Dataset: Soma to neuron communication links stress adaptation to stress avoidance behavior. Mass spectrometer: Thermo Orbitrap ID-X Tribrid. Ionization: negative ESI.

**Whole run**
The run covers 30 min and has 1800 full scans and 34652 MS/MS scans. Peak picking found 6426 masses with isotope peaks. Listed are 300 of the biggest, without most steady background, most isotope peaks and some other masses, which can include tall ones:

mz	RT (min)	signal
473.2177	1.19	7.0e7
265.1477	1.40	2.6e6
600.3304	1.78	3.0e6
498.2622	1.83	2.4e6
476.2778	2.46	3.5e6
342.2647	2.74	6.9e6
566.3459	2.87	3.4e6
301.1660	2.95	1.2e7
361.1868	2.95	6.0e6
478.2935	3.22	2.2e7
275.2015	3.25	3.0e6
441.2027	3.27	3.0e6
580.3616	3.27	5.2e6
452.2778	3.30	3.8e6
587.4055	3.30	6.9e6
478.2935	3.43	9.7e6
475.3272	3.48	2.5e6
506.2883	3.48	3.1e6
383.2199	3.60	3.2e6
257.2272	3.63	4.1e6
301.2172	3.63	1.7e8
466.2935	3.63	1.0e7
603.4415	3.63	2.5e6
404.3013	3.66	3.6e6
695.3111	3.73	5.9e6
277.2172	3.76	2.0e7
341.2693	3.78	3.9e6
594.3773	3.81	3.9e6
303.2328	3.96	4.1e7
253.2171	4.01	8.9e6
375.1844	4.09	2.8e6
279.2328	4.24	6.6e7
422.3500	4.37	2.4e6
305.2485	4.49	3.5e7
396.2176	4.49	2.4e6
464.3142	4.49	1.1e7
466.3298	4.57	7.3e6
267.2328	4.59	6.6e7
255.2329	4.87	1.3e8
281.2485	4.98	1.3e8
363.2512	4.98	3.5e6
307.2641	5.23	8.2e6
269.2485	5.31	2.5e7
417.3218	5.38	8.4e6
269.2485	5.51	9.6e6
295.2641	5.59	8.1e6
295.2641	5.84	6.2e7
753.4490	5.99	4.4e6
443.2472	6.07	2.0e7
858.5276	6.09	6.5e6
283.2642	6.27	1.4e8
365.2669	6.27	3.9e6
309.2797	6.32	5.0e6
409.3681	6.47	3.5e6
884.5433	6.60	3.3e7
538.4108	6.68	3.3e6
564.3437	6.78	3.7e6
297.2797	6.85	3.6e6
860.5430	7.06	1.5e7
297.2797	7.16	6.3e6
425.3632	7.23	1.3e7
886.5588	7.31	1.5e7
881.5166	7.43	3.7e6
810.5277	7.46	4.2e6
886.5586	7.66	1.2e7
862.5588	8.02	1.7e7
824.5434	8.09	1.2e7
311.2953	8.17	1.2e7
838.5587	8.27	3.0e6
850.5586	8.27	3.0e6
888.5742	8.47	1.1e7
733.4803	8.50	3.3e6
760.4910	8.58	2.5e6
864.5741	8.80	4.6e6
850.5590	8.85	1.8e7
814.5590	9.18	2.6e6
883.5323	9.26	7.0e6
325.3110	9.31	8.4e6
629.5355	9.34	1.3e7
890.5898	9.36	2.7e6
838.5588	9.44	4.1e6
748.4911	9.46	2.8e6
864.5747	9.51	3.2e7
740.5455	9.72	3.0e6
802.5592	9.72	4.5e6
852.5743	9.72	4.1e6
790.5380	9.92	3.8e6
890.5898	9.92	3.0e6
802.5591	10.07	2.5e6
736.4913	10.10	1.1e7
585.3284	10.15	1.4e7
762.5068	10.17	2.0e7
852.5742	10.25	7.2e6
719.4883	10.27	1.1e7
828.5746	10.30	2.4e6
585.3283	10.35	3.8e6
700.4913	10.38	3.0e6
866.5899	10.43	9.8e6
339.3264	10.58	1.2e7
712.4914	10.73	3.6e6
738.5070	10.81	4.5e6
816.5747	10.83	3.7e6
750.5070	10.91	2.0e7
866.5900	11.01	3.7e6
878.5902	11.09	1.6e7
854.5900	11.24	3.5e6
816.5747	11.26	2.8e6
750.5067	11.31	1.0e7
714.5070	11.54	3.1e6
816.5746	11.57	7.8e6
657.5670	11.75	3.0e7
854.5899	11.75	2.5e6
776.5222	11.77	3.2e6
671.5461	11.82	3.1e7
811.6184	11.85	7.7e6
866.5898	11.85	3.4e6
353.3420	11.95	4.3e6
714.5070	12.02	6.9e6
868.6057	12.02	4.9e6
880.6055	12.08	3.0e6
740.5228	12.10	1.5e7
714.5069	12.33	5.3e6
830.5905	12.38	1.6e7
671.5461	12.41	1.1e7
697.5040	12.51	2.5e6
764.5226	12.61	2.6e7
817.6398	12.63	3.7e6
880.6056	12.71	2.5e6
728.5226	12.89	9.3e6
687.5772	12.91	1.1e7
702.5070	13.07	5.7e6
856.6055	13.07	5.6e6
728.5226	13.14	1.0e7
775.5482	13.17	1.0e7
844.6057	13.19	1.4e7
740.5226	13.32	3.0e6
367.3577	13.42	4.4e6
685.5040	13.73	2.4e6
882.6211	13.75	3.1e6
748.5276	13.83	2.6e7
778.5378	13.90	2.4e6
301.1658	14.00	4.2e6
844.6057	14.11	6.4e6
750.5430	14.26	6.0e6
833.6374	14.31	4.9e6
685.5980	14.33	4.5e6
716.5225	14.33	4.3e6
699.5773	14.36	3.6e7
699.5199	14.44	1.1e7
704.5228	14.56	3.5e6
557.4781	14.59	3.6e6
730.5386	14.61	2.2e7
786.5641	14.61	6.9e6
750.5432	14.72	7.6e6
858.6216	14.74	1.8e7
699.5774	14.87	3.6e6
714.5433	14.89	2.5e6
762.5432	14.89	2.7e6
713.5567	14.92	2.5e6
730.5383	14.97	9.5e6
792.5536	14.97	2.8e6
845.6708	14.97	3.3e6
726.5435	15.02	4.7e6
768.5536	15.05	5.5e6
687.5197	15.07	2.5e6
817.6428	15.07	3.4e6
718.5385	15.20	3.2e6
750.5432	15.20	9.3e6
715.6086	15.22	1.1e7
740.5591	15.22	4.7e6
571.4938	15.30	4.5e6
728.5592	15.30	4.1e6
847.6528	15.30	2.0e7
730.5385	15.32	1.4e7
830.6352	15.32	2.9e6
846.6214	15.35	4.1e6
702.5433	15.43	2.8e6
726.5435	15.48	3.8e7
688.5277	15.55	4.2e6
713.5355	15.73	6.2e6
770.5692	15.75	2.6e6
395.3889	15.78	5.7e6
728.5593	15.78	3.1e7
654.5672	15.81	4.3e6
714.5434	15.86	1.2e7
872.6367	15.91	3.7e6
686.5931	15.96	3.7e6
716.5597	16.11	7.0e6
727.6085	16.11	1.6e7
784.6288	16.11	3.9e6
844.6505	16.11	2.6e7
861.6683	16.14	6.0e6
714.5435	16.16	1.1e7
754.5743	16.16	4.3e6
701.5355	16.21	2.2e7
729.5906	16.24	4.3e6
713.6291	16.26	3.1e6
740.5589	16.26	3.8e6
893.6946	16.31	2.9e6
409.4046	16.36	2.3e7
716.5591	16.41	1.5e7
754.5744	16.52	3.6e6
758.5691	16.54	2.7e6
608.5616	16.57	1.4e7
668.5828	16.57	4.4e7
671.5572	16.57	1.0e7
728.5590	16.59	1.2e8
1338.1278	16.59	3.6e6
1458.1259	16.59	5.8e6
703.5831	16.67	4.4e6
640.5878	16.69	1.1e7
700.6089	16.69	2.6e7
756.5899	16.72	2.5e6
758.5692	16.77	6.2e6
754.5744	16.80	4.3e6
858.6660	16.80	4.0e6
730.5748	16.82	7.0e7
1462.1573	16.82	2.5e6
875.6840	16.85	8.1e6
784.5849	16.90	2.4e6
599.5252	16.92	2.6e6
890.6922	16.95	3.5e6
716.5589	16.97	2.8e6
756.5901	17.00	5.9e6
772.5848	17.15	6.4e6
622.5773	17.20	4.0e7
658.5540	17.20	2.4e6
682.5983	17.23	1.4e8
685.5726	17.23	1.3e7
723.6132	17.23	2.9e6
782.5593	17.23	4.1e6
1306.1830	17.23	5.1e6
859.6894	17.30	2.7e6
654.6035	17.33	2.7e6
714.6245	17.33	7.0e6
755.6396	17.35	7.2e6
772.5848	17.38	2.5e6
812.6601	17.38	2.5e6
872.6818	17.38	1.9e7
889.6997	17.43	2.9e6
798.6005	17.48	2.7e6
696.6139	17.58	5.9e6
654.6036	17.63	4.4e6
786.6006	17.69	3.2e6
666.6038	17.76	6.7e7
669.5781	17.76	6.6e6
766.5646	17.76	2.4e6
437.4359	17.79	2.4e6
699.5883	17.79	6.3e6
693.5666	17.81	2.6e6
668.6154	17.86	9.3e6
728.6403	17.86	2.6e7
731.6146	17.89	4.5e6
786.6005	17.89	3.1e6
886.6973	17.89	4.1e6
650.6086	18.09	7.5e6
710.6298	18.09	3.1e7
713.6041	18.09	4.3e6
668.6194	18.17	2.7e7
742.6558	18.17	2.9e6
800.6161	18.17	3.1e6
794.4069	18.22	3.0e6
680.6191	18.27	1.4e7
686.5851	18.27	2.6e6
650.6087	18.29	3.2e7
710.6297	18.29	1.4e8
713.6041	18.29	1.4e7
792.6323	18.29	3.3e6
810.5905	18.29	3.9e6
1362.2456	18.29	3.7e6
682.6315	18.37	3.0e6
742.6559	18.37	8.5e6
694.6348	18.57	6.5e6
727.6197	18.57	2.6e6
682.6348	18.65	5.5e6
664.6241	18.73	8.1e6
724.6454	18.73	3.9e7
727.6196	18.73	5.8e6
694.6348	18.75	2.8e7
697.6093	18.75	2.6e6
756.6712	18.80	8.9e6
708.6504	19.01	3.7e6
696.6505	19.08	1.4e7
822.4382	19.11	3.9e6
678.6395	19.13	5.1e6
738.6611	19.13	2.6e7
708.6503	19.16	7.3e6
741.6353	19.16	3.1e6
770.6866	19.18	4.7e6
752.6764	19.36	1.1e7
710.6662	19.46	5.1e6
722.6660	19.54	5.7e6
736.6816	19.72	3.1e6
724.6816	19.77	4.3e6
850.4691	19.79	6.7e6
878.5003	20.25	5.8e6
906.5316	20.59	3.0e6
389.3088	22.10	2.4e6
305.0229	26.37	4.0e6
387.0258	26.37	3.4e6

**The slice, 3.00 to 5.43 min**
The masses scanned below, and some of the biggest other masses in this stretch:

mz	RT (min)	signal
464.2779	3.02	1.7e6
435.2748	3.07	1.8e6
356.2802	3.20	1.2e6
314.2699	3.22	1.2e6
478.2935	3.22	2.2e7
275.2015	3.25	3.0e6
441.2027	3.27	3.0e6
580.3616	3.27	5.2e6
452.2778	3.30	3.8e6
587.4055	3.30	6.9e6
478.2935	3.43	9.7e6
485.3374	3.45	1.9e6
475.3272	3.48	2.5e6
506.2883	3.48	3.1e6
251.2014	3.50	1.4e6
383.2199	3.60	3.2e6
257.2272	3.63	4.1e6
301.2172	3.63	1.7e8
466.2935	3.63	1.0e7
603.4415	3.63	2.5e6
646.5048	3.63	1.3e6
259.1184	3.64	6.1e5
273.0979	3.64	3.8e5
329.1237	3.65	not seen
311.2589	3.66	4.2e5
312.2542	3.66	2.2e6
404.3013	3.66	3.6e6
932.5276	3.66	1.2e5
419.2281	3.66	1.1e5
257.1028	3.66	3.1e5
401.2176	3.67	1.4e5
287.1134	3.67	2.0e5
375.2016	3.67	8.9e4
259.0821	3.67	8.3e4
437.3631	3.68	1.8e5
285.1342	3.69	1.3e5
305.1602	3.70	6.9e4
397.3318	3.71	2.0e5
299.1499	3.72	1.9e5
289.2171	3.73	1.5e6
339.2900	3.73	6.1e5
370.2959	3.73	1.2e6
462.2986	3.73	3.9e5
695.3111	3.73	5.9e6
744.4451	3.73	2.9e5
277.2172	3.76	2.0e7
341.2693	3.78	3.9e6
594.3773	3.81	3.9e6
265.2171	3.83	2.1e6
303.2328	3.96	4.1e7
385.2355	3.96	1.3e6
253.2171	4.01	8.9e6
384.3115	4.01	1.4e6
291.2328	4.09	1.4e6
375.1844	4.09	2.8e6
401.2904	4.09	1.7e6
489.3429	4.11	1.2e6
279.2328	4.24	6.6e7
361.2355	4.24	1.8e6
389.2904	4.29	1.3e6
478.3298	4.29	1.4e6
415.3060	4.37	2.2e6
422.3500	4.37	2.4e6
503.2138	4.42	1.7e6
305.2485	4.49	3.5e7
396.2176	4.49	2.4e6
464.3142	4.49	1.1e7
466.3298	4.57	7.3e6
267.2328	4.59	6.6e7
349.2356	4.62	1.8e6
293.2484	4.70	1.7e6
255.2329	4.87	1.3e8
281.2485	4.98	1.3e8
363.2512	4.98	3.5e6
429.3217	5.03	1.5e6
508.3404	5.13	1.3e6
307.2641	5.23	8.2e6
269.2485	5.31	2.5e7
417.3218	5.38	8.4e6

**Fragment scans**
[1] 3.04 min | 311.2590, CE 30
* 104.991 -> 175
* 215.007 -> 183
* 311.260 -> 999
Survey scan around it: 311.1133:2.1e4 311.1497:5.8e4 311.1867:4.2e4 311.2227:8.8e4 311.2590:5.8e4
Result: Tentative composition C19H35O3-. This scan alone may not settle the call. The spectrum may be mixed.

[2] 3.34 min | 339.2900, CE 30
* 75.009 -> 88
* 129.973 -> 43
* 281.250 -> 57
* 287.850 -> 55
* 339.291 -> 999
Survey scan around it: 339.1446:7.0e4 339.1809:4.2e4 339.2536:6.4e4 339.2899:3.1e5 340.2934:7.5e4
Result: Tentative composition C21H39O3-.

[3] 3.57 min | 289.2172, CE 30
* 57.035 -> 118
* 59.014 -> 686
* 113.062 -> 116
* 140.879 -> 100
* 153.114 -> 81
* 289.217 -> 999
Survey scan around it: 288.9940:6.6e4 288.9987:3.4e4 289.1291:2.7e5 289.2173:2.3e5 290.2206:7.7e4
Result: Ion formula C19H29O2-; adduct and structure open. This scan alone may not settle the call. The spectrum may be mixed.
Peaks: 57.035 C3H5O-; 59.014 C2H3O2-; 113.062 C6H9O2-; 289.217 C19H29O2- (precursor)

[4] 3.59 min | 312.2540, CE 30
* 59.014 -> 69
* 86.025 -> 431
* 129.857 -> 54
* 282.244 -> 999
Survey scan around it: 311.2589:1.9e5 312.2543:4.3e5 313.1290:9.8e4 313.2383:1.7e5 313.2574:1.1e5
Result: Ion formula C18H34NO3-; adduct and structure open.
Peaks: 59.014 C2H3O2-; 86.025 C3H4NO2-; 282.244 C17H32NO2- (loss of CH2O)

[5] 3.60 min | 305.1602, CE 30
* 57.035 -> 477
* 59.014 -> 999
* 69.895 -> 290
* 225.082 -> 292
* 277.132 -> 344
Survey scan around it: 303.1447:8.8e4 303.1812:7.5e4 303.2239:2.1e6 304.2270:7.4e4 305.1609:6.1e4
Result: Tentative composition C14H25O7-.
Peaks: 57.035 C3H5O-; 59.014 C2H3O2-

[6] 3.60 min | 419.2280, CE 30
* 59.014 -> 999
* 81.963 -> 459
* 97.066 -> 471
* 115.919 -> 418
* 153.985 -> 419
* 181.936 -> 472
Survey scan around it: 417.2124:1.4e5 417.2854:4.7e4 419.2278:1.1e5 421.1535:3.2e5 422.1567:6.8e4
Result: Tentative composition C20H35O9-. This scan alone may not settle the call. Much of the strong signal is not assigned to this ion.

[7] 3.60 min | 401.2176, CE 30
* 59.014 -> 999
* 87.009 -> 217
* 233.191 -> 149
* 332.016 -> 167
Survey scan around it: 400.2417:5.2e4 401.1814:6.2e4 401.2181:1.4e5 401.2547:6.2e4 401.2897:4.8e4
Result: Likely formula C20H34O8 ([M-H]-, ion C20H33O8-). The spectrum may be mixed.
Peaks: 59.014 C2H3O2-; 87.009 C3H3O3-; 233.191 C16H25O-

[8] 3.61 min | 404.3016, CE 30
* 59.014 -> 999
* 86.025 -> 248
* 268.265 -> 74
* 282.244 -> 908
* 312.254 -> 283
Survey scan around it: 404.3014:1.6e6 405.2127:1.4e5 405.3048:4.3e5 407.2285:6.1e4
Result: Tentative composition C21H42NO6-. This ion alone may not settle the call.
Peaks: 59.014 C2H3O2-; 86.025 C3H4NO2-; 268.265 C17H34NO-; 282.244 C17H32NO2-; 312.254 C18H34NO3- (loss of C3H8O3)

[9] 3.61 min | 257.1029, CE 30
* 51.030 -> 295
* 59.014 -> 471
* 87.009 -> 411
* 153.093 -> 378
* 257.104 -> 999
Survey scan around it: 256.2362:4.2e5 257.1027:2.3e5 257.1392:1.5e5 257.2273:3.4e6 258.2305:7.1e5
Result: Ion formula C12H17O6-; adduct and structure open.
Peaks: 59.014 C2H3O2-; 87.009 C3H3O3-; 153.093 C9H13O2-; 257.104 C12H17O6- (precursor)
Candidates, with the chance of each: CC=CC1OC2C(C)OC(=O)C2CC1O as [M+HCOO]-: 9%; 3,5-diacetyloxy-4-methylcyclohexane-1-carboxylic acid, CC(=O)OC1CC(C(=O)O)CC(OC(C)=O)C1C as [M-H]-: 4%; something else: 87%

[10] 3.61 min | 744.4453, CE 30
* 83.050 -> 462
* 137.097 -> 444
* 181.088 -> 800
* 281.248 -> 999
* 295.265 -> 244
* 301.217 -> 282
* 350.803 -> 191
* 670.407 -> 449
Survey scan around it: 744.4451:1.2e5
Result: Tentative composition C38H67NO11P-.
Peaks: 83.050 C5H7O-; 137.097 C9H13O-; 181.088 C10H13O3-; 281.248 C18H33O2-; 301.217 C20H29O2-; 670.407 C35H61NO9P- (loss of C3H6O2)

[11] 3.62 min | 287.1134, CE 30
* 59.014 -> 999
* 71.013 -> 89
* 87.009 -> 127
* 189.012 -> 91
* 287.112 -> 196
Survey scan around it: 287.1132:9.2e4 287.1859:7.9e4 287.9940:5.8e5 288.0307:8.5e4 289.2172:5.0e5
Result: Likely formula C13H20O7 ([M-H]-, ion C13H19O7-).
Peaks: 59.014 C2H3O2-; 71.013 C3H3O2-; 87.009 C3H3O3-; 287.112 C13H19O7- (precursor)

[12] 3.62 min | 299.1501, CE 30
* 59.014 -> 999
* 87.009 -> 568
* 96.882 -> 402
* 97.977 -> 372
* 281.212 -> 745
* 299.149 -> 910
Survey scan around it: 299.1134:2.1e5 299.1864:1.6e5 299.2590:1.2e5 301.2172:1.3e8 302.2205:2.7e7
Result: Tentative composition C15H23O6-. This ion alone may not settle the call.
Peaks: 59.014 C2H3O2-; 87.009 C3H3O3-; 299.149 C15H23O6- (precursor)

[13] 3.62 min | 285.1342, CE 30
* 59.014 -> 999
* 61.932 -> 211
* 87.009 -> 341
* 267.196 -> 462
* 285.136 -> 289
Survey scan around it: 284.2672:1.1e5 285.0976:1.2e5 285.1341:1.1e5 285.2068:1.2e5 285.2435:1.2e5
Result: Tentative composition C14H21O6-. The spectrum may be mixed.
Peaks: 59.014 C2H3O2-; 87.009 C3H3O3-; 285.136 C14H21O6- (precursor)

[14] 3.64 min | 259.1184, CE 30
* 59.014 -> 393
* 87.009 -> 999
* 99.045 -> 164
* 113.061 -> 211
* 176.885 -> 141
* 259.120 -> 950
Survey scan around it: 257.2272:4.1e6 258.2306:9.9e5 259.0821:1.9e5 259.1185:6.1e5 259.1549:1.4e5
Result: Ion formula C12H19O6-; adduct and structure open.
Peaks: 59.014 C2H3O2-; 87.009 C3H3O3-; 99.045 C5H7O2-; 113.061 C6H9O2-; 259.120 C12H19O6- (precursor)

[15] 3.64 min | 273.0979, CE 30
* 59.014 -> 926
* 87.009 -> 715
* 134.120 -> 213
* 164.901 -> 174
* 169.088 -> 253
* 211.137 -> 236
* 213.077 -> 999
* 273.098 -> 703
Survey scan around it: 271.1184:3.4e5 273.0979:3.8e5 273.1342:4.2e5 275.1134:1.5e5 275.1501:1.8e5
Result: Ion formula C12H17O7-; adduct and structure open.
Peaks: 59.014 C2H3O2-; 87.009 C3H3O3-; 213.077 C10H13O5- (loss of C2H4O2); 273.098 C12H17O7- (precursor)

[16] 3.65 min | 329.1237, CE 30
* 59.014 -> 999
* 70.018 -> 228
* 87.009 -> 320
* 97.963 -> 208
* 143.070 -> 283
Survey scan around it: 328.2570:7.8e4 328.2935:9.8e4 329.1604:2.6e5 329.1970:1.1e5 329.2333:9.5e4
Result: Ion formula C15H21O8-; adduct and structure open.
Peaks: 59.014 C2H3O2-; 87.009 C3H3O3-; 143.070 C7H11O3-

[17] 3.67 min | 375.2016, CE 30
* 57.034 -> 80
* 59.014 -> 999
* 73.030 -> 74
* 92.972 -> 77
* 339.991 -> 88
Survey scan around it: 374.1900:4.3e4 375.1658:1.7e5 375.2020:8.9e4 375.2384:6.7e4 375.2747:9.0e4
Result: Ion formula C18H31O8-; adduct and structure open.
Peaks: 57.034 C3H5O-; 59.014 C2H3O2-; 73.030 C3H5O2-

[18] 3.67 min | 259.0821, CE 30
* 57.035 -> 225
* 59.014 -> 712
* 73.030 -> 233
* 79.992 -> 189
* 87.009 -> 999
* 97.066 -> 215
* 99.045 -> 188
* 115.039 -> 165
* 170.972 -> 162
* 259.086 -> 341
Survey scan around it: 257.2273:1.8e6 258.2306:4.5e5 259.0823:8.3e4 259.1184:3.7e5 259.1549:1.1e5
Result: Ion formula C11H15O7-; adduct and structure open.
Peaks: 57.035 C3H5O-; 59.014 C2H3O2-; 73.030 C3H5O2-; 87.009 C3H3O3-; 97.066 C6H9O-; 99.045 C5H7O2-; 115.039 C5H7O3-

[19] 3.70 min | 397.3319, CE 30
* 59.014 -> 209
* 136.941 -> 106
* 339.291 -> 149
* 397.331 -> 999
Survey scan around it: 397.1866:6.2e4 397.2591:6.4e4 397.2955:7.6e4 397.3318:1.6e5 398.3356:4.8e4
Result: Ion formula C24H45O4-; adduct and structure open.
Peaks: 59.014 C2H3O2-; 339.291 C21H39O3- (loss of C3H6O); 397.331 C24H45O4- (precursor)

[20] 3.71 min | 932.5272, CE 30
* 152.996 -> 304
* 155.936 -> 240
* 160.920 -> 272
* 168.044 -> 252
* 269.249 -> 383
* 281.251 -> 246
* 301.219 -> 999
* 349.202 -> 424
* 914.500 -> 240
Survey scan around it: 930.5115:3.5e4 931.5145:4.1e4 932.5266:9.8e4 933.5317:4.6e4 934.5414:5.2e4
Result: Tentative composition C48H80NNaO13P-. This ion alone may not settle the call.

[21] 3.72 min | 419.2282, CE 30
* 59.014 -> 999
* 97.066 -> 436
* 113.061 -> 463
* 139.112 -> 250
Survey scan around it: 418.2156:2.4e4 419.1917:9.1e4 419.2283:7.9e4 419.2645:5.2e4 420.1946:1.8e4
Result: Ion formula C20H35O9-; adduct and structure open.
Peaks: 59.014 C2H3O2-; 97.066 C6H9O-; 113.061 C6H9O2-; 139.112 C9H15O-

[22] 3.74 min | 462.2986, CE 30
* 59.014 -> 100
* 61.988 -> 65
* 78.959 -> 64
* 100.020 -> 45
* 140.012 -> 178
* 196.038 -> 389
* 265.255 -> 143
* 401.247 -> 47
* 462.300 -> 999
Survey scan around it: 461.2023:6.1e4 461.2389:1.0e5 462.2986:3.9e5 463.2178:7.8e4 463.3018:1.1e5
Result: Ion formula C23H45NO6P-; adduct and structure open. Class: Glycerophospholipids.
Peaks: 59.014 C2H3O2-; 78.959 O3P-; 140.012 C2H7NO4P-; 196.038 C5H11NO5P-; 462.300 C23H45NO6P- (precursor)

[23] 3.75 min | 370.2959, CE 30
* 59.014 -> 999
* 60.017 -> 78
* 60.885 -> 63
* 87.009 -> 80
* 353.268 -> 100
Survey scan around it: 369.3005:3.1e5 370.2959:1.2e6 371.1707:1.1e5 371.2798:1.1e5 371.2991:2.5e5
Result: Ion formula C21H40NO4-; adduct and structure open.
Peaks: 59.014 C2H3O2-; 87.009 C3H3O3-

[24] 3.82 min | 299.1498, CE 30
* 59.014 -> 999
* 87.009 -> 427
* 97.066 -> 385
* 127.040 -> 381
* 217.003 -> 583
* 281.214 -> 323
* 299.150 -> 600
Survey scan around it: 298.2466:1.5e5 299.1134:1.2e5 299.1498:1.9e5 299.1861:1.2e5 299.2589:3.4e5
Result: Ion formula C15H23O6-; adduct and structure open. This ion alone may not settle the call.
Peaks: 59.014 C2H3O2-; 87.009 C3H3O3-; 97.066 C6H9O-; 127.040 C6H7O3-; 299.150 C15H23O6- (precursor)

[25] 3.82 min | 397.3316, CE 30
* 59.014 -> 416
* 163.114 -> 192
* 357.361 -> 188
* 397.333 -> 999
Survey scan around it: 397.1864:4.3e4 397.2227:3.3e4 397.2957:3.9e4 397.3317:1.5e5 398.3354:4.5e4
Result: Ion formula C24H45O4-; adduct and structure open.
Peaks: 59.014 C2H3O2-; 163.114 C11H15O-; 397.333 C24H45O4- (precursor)

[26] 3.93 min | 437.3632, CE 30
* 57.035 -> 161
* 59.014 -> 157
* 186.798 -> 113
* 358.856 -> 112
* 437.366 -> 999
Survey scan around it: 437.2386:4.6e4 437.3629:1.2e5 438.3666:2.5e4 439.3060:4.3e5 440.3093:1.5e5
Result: Tentative composition C27H49O4-. This scan alone may not settle the call.
Peaks: 57.035 C3H5O-; 59.014 C2H3O2-; 437.366 C27H49O4- (precursor)

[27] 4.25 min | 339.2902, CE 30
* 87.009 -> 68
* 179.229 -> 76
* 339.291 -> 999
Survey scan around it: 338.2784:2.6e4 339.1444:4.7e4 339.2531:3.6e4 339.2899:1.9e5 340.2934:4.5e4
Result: Tentative composition C21H39O3-. This scan alone may not settle the call.

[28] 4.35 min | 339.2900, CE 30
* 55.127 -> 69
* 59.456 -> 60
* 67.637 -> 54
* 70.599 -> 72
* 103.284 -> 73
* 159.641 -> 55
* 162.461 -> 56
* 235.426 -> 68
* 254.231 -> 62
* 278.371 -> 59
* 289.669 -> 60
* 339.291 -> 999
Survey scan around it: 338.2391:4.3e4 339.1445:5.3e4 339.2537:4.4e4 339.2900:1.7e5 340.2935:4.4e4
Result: Tentative composition C21H39O3-. This scan alone may not settle the call.

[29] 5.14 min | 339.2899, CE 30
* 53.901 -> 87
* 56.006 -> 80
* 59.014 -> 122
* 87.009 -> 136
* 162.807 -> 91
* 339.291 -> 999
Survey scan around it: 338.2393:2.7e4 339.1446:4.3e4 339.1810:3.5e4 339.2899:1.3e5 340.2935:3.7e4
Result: Tentative composition C21H39O3-. This scan alone may not settle the call. The spectrum may be mixed.

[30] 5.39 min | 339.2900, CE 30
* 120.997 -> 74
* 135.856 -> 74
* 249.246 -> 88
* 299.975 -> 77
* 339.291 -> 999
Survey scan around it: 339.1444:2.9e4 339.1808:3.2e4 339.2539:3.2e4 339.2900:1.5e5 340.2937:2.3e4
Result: Tentative composition C21H39O3-.

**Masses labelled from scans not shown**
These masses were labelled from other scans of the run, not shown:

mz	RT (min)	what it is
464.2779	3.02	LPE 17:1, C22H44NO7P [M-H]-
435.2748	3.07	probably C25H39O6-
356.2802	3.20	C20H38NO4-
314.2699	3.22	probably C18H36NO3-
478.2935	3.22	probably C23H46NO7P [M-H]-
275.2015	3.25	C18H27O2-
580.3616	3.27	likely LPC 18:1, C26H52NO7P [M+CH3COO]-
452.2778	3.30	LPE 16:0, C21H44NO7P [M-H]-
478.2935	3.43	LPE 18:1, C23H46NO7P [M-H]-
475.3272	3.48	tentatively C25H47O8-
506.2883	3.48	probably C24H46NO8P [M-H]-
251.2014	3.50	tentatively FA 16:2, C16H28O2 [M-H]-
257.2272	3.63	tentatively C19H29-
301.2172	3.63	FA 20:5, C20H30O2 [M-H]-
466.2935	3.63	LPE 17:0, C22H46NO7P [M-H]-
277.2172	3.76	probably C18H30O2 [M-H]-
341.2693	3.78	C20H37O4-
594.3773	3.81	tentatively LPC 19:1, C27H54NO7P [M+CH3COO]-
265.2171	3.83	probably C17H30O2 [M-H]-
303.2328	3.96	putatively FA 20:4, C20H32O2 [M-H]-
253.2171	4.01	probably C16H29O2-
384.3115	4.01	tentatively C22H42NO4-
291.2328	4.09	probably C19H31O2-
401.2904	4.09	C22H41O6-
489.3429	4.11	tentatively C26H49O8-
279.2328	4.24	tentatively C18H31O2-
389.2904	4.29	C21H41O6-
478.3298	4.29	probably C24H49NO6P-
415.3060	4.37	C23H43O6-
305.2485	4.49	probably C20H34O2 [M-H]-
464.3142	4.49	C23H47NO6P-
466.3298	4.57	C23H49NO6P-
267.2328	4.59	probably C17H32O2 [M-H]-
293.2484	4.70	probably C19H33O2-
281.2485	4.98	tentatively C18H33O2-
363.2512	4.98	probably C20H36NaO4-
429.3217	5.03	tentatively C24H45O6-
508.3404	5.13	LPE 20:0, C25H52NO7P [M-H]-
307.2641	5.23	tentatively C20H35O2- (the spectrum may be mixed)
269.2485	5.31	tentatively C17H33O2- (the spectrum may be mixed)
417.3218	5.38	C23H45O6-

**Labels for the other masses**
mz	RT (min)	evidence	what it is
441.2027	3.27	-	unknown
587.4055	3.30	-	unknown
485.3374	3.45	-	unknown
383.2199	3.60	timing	probably [M-H+CH3COONa]- of the molecule that gives 301.2172 (FA 20:5)
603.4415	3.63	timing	probably [2M-H]- of the molecule that gives 301.2172 (FA 20:5)
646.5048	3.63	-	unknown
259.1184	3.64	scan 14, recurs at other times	C12H19O6- (perhaps background, or a peak's tail)
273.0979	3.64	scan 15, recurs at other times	C12H17O7- (perhaps background, or a peak's tail)
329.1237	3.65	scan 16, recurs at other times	C15H21O8- (not in the survey scan, so doubtful) (perhaps background, or a peak's tail)
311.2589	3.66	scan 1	tentatively C19H35O3- (the spectrum may be mixed)
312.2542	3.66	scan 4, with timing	C18H34NO3-, probably an in-source fragment of the molecule that gives 404.3013 (tentatively C21H42NO6-)
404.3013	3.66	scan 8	tentatively C21H42NO6-
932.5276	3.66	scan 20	tentatively C48H80NNaO13P-
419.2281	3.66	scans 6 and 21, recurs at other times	tentatively C20H35O9- (the spectrum may be mixed) (perhaps background, or a peak's tail)
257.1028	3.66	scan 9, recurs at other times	C12H17O6- (perhaps background, or a peak's tail)
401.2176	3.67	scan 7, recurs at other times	probably C20H34O8 [M-H]- (the spectrum may be mixed) (perhaps background, or a peak's tail)
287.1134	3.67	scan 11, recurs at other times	probably C13H20O7 [M-H]- (perhaps background, or a peak's tail)
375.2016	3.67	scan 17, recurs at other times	C18H31O8- (perhaps background, or a peak's tail)
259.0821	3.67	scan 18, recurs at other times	C11H15O7- (perhaps background, or a peak's tail)
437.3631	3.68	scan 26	tentatively C27H49O4-
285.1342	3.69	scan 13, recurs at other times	tentatively C14H21O6- (the spectrum may be mixed) (perhaps background, or a peak's tail)
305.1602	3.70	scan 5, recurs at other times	tentatively C14H25O7- (perhaps background, or a peak's tail)
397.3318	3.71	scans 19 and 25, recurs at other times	C24H45O4- (perhaps background, or a peak's tail)
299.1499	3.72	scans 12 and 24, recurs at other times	tentatively C15H23O6- (perhaps background, or a peak's tail)
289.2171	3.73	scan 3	probably C19H29O2- (the spectrum may be mixed)
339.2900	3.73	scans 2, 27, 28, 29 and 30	tentatively C21H39O3-
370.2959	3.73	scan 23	C21H40NO4-
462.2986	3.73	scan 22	C23H45NO6P-
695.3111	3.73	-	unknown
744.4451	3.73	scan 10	tentatively C38H67NO11P-
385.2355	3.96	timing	probably [M-H+CH3COONa]- of the molecule that gives 303.2328 (putatively FA 20:4)
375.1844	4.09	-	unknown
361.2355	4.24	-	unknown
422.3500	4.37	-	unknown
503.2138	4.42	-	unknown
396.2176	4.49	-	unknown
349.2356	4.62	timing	probably [M-H+CH3COONa]- of the molecule that gives 267.2328 (C17H32O2)
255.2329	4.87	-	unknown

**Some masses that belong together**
- At 3.63 min, 3 masses probably come from one molecule, FA 20:5 (C20H30O2): 301.2172 [M-H]-, 383.2199 [M-H+CH3COONa]- and 603.4415 [2M-H]-.
- At 3.96 min, 2 masses probably come from one molecule, putatively FA 20:4 (C20H32O2): 303.2328 [M-H]- and 385.2355 [M-H+CH3COONa]-.
- At 4.59 min, 2 masses probably come from one molecule, C17H32O2: 267.2328 [M-H]- and 349.2356 [M-H+CH3COONa]-.